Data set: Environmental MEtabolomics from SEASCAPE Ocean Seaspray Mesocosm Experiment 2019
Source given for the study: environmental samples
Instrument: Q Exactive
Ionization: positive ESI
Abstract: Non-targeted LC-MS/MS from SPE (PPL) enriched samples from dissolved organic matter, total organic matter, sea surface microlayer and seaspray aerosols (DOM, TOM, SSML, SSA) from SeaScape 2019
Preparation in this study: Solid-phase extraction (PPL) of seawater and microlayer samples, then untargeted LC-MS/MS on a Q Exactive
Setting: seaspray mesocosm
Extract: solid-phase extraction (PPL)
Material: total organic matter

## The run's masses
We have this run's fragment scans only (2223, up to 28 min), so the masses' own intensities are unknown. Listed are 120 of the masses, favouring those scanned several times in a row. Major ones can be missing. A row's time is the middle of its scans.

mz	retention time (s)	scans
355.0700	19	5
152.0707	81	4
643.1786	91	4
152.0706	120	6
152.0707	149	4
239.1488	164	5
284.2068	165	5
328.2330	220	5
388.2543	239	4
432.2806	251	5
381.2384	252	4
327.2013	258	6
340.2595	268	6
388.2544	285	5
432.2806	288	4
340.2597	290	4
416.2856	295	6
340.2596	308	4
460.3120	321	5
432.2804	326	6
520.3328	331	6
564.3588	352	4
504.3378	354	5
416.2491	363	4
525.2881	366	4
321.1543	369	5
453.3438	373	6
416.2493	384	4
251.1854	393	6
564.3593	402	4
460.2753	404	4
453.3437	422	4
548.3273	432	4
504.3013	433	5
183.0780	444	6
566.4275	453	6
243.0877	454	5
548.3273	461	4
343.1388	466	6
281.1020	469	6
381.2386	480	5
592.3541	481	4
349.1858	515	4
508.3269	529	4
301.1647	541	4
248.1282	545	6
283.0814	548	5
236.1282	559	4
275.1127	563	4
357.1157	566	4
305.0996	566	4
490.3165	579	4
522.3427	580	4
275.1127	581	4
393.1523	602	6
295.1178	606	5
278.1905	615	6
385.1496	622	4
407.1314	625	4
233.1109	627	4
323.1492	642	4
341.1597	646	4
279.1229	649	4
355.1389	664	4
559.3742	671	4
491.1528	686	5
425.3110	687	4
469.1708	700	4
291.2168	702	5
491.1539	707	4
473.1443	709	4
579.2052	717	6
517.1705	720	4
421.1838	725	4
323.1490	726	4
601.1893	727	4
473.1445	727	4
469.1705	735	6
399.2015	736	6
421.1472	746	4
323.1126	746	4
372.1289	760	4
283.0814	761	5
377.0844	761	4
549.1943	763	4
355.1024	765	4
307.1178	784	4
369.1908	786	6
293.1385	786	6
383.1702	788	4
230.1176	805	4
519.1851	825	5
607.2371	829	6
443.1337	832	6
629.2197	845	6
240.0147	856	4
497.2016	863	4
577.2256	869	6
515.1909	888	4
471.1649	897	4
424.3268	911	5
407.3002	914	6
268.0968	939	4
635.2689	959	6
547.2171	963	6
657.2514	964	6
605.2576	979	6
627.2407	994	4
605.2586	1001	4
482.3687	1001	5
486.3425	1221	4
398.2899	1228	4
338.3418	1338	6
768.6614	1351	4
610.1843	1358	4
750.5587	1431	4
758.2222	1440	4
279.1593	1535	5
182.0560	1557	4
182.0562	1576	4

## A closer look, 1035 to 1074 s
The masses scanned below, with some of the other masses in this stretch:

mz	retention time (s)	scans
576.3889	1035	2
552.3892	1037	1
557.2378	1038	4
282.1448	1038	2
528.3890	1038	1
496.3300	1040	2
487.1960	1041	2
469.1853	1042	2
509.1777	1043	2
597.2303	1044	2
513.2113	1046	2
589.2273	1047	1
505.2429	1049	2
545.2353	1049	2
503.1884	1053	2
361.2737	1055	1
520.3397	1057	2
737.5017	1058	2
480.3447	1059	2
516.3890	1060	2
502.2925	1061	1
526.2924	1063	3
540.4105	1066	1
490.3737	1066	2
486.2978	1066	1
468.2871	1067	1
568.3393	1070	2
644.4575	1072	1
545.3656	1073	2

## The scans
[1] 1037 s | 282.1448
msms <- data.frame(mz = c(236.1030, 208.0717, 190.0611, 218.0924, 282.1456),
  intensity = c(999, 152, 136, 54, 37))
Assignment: [M+H]+ of C13H19N3O4; best candidate, uncertain: CCOC(=O)C(=CNc1cc(C)nn1C)C(=O)OCC.
Peak formulas, by exact mass:
- 208.0717: C9H10N3O3+
- 218.0924: C11H12N3O2+
- 236.1030: C11H14N3O3+
- 282.1456: C13H20N3O4+ precursor
Possible structures for C13H19N3O4 [M+H]+ (probability):
- CCOC(=O)C(=CNc1cc(C)nn1C)C(=O)OCC: 0.52
- CCOC(=O)C(=CNc1ccnn1CC)C(=O)OCC: 0.06
- CCOC(=O)Nc1cc(NC(=O)OCC)c(C)nc1C: 0.05
- something else: 0.37

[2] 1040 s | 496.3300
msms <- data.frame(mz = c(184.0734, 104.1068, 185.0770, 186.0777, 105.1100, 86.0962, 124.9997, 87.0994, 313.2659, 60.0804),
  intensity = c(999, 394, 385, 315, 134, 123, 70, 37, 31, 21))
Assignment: Small ions: 104.1068 C5H14NO+, 86.0962 C5H12N+. Possible markers: 104.1068 (choline).

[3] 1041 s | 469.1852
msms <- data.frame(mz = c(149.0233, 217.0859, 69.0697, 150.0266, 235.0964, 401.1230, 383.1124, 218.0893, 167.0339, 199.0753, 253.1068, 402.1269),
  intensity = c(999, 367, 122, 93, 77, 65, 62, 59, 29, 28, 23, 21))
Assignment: Best ion formula, uncertain: C26H29O8+.
Peak formulas, by exact mass:
- 69.0697: C5H9+
- 149.0233: C8H5O3+
- 217.0859: C13H13O3+
- 235.0964: C13H15O4+
- 383.1124: C21H19O7+
- 401.1230: C21H21O8+

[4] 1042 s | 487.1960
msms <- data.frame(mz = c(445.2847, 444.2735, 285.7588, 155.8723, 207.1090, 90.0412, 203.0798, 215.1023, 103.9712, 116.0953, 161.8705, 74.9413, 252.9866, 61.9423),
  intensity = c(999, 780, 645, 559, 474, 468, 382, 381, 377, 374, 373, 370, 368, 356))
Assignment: Ion formula C26H31O9+; adduct and structure open. This scan alone may not settle the call.

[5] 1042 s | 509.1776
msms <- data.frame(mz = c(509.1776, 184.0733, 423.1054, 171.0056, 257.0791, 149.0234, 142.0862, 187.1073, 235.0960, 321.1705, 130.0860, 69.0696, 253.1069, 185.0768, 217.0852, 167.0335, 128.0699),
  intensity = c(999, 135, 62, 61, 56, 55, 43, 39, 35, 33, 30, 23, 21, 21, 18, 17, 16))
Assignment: Small ions: 142.0862 C7H12NO2+, 130.0860 C6H12NO2+, 69.0696 C5H9+.

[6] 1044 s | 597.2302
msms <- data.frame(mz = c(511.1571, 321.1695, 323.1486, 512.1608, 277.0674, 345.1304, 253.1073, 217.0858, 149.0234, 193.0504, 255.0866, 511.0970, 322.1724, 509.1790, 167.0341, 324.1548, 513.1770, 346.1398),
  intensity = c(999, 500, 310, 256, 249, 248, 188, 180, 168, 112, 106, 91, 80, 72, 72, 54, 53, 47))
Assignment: C30H38NaO11+; most likely C30H38O11 as [M+Na]+. No structure assigned. This ion alone may not settle the call.
Peak formulas, by exact mass:
- 149.0234: C8H5O3+
- 167.0341: C8H7O4+
- 193.0504: C10H9O4+
- 217.0858: C13H13O3+
- 253.1073: C13H17O5+
- 255.0866: C12H15O6+
- 277.0674: C12H14NaO6+
- 321.1695: C18H25O5+
- 323.1486: C17H23O6+
- 345.1304: C17H22NaO6+
- 511.1571: C25H28NaO10+

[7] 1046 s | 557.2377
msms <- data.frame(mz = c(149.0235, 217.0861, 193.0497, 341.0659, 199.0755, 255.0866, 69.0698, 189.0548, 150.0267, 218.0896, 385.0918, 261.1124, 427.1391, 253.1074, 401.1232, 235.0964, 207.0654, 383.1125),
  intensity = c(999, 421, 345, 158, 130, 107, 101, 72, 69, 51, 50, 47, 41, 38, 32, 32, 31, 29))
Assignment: Best ion formula, uncertain: C30H37O10+.
Peak formulas, by exact mass:
- 69.0698: C5H9+
- 149.0235: C8H5O3+
- 189.0548: C11H9O3+
- 193.0497: C10H9O4+
- 199.0755: C13H11O2+
- 217.0861: C13H13O3+
- 255.0866: C12H15O6+
- 261.1124: C15H17O4+
- 341.0659: C18H13O7+
- 385.0918: C20H17O8+
- 427.1391: C23H23O8+

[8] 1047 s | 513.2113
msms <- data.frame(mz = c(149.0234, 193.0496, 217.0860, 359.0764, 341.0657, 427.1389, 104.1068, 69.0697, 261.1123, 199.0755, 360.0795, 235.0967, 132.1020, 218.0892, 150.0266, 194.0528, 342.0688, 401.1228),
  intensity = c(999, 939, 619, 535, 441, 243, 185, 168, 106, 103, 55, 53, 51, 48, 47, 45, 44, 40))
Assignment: Best ion formula, uncertain: C28H33O9+.
Peak formulas, by exact mass:
- 69.0697: C5H9+
- 149.0234: C8H5O3+
- 193.0496: C10H9O4+
- 199.0755: C13H11O2+
- 217.0860: C13H13O3+
- 235.0967: C13H15O4+
- 261.1123: C15H17O4+
- 341.0657: C18H13O7+
- 359.0764: C18H15O8+
- 427.1389: C23H23O8+

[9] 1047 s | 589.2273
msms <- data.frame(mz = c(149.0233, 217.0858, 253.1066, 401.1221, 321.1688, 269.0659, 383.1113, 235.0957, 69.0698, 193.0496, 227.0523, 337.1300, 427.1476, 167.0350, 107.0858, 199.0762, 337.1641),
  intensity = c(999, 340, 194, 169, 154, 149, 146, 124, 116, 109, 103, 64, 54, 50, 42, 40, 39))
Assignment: C30H37O12+; most likely C30H36O12 as [M+H]+. No structure assigned.
Peak formulas, by exact mass:
- 69.0698: C5H9+
- 107.0858: C8H11+
- 149.0233: C8H5O3+
- 193.0496: C10H9O4+
- 199.0762: C13H11O2+
- 217.0858: C13H13O3+
- 235.0957: C13H15O4+
- 253.1066: C13H17O5+
- 269.0659: C12H13O7+
- 321.1688: C18H25O5+
- 383.1113: C21H19O7+
- 401.1221: C21H21O8+

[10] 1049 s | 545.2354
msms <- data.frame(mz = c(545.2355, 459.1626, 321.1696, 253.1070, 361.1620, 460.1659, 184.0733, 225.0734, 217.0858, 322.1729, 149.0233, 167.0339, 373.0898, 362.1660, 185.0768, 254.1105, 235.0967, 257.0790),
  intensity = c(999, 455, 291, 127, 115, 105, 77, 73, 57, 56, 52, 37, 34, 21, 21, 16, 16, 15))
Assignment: C27H38NaO10+; most likely C27H38O10 as [M+Na]+. No structure assigned.
Peak formulas, by exact mass:
- 149.0233: C8H5O3+
- 167.0339: C8H7O4+
- 217.0858: C13H13O3+
- 225.0734: C9H14NaO5+
- 253.1070: C13H17O5+
- 321.1696: C18H25O5+
- 361.1620: C18H26NaO6+
- 373.0898: C17H18NaO8+
- 459.1626: C22H28NaO9+
- 545.2355: C27H38NaO10+ precursor

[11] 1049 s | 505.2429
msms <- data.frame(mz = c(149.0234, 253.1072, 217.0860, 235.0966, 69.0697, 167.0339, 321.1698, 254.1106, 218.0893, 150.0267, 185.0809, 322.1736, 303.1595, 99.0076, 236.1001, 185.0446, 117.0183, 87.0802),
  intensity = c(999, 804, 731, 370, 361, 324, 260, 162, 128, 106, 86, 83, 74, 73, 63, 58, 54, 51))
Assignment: Appears at about the same time as scan 10, and together they fit one molecule, C27H38O10, as [M+Na]+ there and [M+H-H2O]+ here. That would make the ion C27H37O9+.
Peak formulas, by exact mass:
- 69.0697: C5H9+
- 87.0802: C5H11O+
- 99.0076: C4H3O3+
- 117.0183: C4H5O4+
- 149.0234: C8H5O3+
- 167.0339: C8H7O4+
- 185.0446: C8H9O5+
- 185.0809: C9H13O4+
- 217.0860: C13H13O3+
- 235.0966: C13H15O4+
- 253.1072: C13H17O5+
- 303.1595: C18H23O4+
- 321.1698: C18H25O5+

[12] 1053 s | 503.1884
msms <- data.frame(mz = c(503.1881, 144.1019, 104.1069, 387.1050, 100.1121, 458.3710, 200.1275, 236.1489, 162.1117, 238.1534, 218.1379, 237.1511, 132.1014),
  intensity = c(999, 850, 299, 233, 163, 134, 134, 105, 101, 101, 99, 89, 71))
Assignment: Ion formula C24H32NaO10+; adduct and structure open. This scan alone may not settle the call.

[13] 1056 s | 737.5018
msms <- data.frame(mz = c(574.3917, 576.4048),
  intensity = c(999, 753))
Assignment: Best ion formula, uncertain: C36H74NaO13+. This ion alone may not settle the call.

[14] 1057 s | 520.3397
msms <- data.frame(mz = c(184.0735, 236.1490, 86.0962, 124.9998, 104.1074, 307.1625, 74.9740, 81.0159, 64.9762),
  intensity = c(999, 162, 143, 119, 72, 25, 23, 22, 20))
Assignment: Level 3: LPC 18:2 | C26H50NO7P | [M+H]+.
Peak formulas, by exact mass:
- 86.0962: C5H12N+
- 104.1074: C5H14NO+
- 124.9998: C2H6O4P+
- 184.0735: C5H15NO4P+

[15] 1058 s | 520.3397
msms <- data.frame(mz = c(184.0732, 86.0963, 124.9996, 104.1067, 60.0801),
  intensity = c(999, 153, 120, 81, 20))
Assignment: LPC 18:2, C26H50NO7P, [M+H]+; lysophosphatidylcholine by its class-specific fragments. The chain is known only by its carbons and double bonds.
Peak formulas, by exact mass:
- 86.0963: C5H12N+
- 104.1067: C5H14NO+
- 124.9996: C2H6O4P+
- 184.0732: C5H15NO4P+

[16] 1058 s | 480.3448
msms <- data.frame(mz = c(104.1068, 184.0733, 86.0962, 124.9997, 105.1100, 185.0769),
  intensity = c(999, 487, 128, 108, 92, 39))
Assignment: Ion formula C24H51NO6P+; adduct and structure open. Likely class: Glycerophospholipids.
Peak formulas, by exact mass:
- 86.0962: C5H12N+
- 104.1068: C5H14NO+
- 124.9997: C2H6O4P+
- 184.0733: C5H15NO4P+

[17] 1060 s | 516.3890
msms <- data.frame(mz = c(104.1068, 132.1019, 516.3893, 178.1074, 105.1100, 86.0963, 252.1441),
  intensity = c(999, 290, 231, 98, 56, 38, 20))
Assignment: Tentatively LDGCC 18:1, CCCCCCCCC=CCCCCCCCC(=O)OCC(O)COC(OCC[N+](C)(C)C)C(=O)[O-] or a related isomer (C28H53NO7, [M+H]+).
Peak formulas, by exact mass:
- 104.1068: C5H14NO+
- 132.1019: C6H14NO2+
- 178.1074: C7H16NO4+
- 516.3893: C28H54NO7+ precursor

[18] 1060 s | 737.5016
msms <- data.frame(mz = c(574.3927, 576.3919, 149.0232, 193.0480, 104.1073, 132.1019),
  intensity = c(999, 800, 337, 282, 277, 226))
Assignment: Best ion formula, uncertain: C36H74NaO13+. This ion alone may not settle the call.

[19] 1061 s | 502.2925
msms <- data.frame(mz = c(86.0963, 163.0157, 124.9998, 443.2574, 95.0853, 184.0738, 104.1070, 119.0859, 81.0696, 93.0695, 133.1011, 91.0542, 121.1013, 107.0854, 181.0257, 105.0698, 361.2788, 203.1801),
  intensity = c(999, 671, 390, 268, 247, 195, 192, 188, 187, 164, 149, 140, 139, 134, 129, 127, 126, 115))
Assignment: Best ion formula, uncertain: C25H45NO7P+. Likely class: Glycerophospholipids.
Peak formulas, by exact mass:
- 81.0696: C6H9+
- 86.0963: C5H12N+
- 91.0542: C7H7+
- 93.0695: C7H9+
- 95.0853: C7H11+
- 104.1070: C5H14NO+
- 105.0698: C8H9+
- 107.0854: C8H11+
- 119.0859: C9H11+
- 121.1013: C9H13+
- 124.9998: C2H6O4P+
- 133.1011: C10H13+
- 163.0157: C5H8O4P+
- 181.0257: C5H10O5P+
- 184.0738: C5H15NO4P+
- 203.1801: C15H23+

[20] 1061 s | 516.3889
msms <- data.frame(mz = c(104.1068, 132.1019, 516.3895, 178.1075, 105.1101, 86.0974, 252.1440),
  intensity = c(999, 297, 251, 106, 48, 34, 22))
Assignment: Tentatively LDGCC 18:1, CCCCCCCCC=CCCCCCCCC(=O)OCC(O)COC(OCC[N+](C)(C)C)C(=O)[O-] or a related isomer (C28H53NO7, [M+H]+).
Peak formulas, by exact mass:
- 104.1068: C5H14NO+
- 132.1019: C6H14NO2+
- 178.1075: C7H16NO4+
- 516.3895: C28H54NO7+ precursor

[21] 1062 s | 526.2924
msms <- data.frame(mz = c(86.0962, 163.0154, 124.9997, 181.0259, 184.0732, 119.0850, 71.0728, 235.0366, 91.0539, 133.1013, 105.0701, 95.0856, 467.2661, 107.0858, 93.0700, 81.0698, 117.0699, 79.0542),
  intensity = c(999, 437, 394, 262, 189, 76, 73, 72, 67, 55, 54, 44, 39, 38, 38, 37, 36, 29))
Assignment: Best ion formula, uncertain: C27H45NO7P+. Likely class: Glycerophospholipids.
Peak formulas, by exact mass:
- 86.0962: C5H12N+
- 91.0539: C7H7+
- 95.0856: C7H11+
- 105.0701: C8H9+
- 119.0850: C9H11+
- 124.9997: C2H6O4P+
- 133.1013: C10H13+
- 163.0154: C5H8O4P+
- 181.0259: C5H10O5P+
- 184.0732: C5H15NO4P+
- 235.0366: C8H12O6P+

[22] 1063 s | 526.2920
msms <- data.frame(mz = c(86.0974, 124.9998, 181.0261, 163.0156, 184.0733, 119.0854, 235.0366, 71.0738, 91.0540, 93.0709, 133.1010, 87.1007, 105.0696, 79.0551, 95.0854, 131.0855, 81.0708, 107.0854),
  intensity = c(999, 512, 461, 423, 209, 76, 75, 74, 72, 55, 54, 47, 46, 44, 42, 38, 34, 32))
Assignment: Best ion formula, uncertain: C27H45NO7P+. Likely class: Glycerophospholipids.
Peak formulas, by exact mass:
- 79.0551: C6H7+
- 86.0974: C5H12N+
- 91.0540: C7H7+
- 95.0854: C7H11+
- 105.0696: C8H9+
- 119.0854: C9H11+
- 124.9998: C2H6O4P+
- 133.1010: C10H13+
- 163.0156: C5H8O4P+
- 181.0261: C5H10O5P+
- 184.0733: C5H15NO4P+
- 235.0366: C8H12O6P+

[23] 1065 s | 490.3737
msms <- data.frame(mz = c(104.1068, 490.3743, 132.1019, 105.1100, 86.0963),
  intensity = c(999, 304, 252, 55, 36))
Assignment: Ion formula C26H52NO7+; adduct and structure open.
Peak formulas, by exact mass:
- 104.1068: C5H14NO+
- 132.1019: C6H14NO2+
- 490.3743: C26H52NO7+ precursor

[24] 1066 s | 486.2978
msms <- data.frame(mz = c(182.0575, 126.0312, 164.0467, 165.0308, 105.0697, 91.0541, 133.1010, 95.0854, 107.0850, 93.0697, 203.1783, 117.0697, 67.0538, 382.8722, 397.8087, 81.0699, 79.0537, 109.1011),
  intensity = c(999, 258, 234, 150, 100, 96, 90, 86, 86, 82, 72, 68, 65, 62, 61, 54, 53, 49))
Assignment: C25H45NO6P+; most likely C25H44NO6P as [M+H]+. No structure assigned. This scan alone may not settle the call.
Peak formulas, by exact mass:
- 67.0538: C5H7+
- 79.0537: C6H7+
- 81.0699: C6H9+
- 91.0541: C7H7+
- 93.0697: C7H9+
- 95.0854: C7H11+
- 105.0697: C8H9+
- 107.0850: C8H11+
- 109.1011: C8H13+
- 117.0697: C9H9+
- 126.0312: C2H9NO3P+
- 133.1010: C10H13+
- 164.0467: C5H11NO3P+
- 165.0308: C5H10O4P+
- 182.0575: C5H13NO4P+

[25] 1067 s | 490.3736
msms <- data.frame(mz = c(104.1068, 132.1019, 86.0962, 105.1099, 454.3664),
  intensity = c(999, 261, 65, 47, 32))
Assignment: [M+H]+ of C26H51NO7; probably LDGCC 16:0, CCCCCCCCCCCCCCCC(=O)OCC(O)COC(OCC[N+](C)(C)C)C(=O)[O-] or a near isomer.
Peak formulas, by exact mass:
- 86.0962: C5H12N+
- 104.1068: C5H14NO+
- 132.1019: C6H14NO2+

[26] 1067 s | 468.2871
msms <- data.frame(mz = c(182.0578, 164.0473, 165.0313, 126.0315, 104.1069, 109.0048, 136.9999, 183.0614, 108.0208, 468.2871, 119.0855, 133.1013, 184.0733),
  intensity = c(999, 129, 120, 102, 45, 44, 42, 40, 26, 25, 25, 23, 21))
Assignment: Tentative formulas, best first: C25H43NO5P+, score 0.36.

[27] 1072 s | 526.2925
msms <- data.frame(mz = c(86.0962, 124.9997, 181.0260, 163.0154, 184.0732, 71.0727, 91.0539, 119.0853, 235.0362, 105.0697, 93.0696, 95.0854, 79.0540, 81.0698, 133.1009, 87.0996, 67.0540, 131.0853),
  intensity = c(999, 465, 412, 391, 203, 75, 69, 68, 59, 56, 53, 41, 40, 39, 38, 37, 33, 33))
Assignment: Best ion formula, uncertain: C27H45NO7P+. Likely class: Glycerophospholipids.
Peak formulas, by exact mass:
- 79.0540: C6H7+
- 86.0962: C5H12N+
- 91.0539: C7H7+
- 93.0696: C7H9+
- 95.0854: C7H11+
- 105.0697: C8H9+
- 119.0853: C9H11+
- 124.9997: C2H6O4P+
- 163.0154: C5H8O4P+
- 181.0260: C5H10O5P+
- 184.0732: C5H15NO4P+
- 235.0362: C8H12O6P+

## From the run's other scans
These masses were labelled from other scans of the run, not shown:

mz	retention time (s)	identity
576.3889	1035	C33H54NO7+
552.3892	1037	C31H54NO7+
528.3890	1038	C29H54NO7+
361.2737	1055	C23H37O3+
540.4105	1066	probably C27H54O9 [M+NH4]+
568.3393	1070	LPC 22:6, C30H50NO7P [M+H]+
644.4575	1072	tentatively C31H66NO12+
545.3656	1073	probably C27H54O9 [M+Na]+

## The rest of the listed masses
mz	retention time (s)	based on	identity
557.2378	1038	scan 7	tentatively C30H37O10+
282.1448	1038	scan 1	tentatively CCOC(=O)C(=CNc1cc(C)nn1C)C(=O)OCC, C13H19N3O4 [M+H]+
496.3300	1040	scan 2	unknown
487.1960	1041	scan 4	probably C26H31O9+
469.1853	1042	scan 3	tentatively C26H29O8+
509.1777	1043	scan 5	unknown
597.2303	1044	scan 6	probably C30H38O11 [M+Na]+
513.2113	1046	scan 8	tentatively C28H33O9+
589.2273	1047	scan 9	probably C30H36O12 [M+H]+
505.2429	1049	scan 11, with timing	probably [M+H-H2O]+ of the molecule that gives 545.2353 (C27H38O10)
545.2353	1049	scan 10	probably C27H38O10 [M+Na]+
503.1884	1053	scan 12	probably C24H32NaO10+
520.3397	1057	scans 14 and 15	LPC 18:2, C26H50NO7P [M+H]+
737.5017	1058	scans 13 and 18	tentatively C36H74NaO13+
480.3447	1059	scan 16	C24H51NO6P+
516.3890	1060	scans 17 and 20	tentatively LDGCC 18:1 or an isomer, C28H53NO7 [M+H]+
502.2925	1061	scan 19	tentatively C25H45NO7P+
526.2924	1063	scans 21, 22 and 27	tentatively C27H45NO7P+
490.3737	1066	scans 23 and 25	likely LDGCC 16:0 or an isomer, C26H51NO7 [M+H]+
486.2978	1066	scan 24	probably C25H44NO6P [M+H]+
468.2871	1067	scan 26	unknown

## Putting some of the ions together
- At 1049 s, 2 masses probably come from one molecule, C27H38O10: 545.2353 [M+Na]+ and 505.2429 [M+H-H2O]+.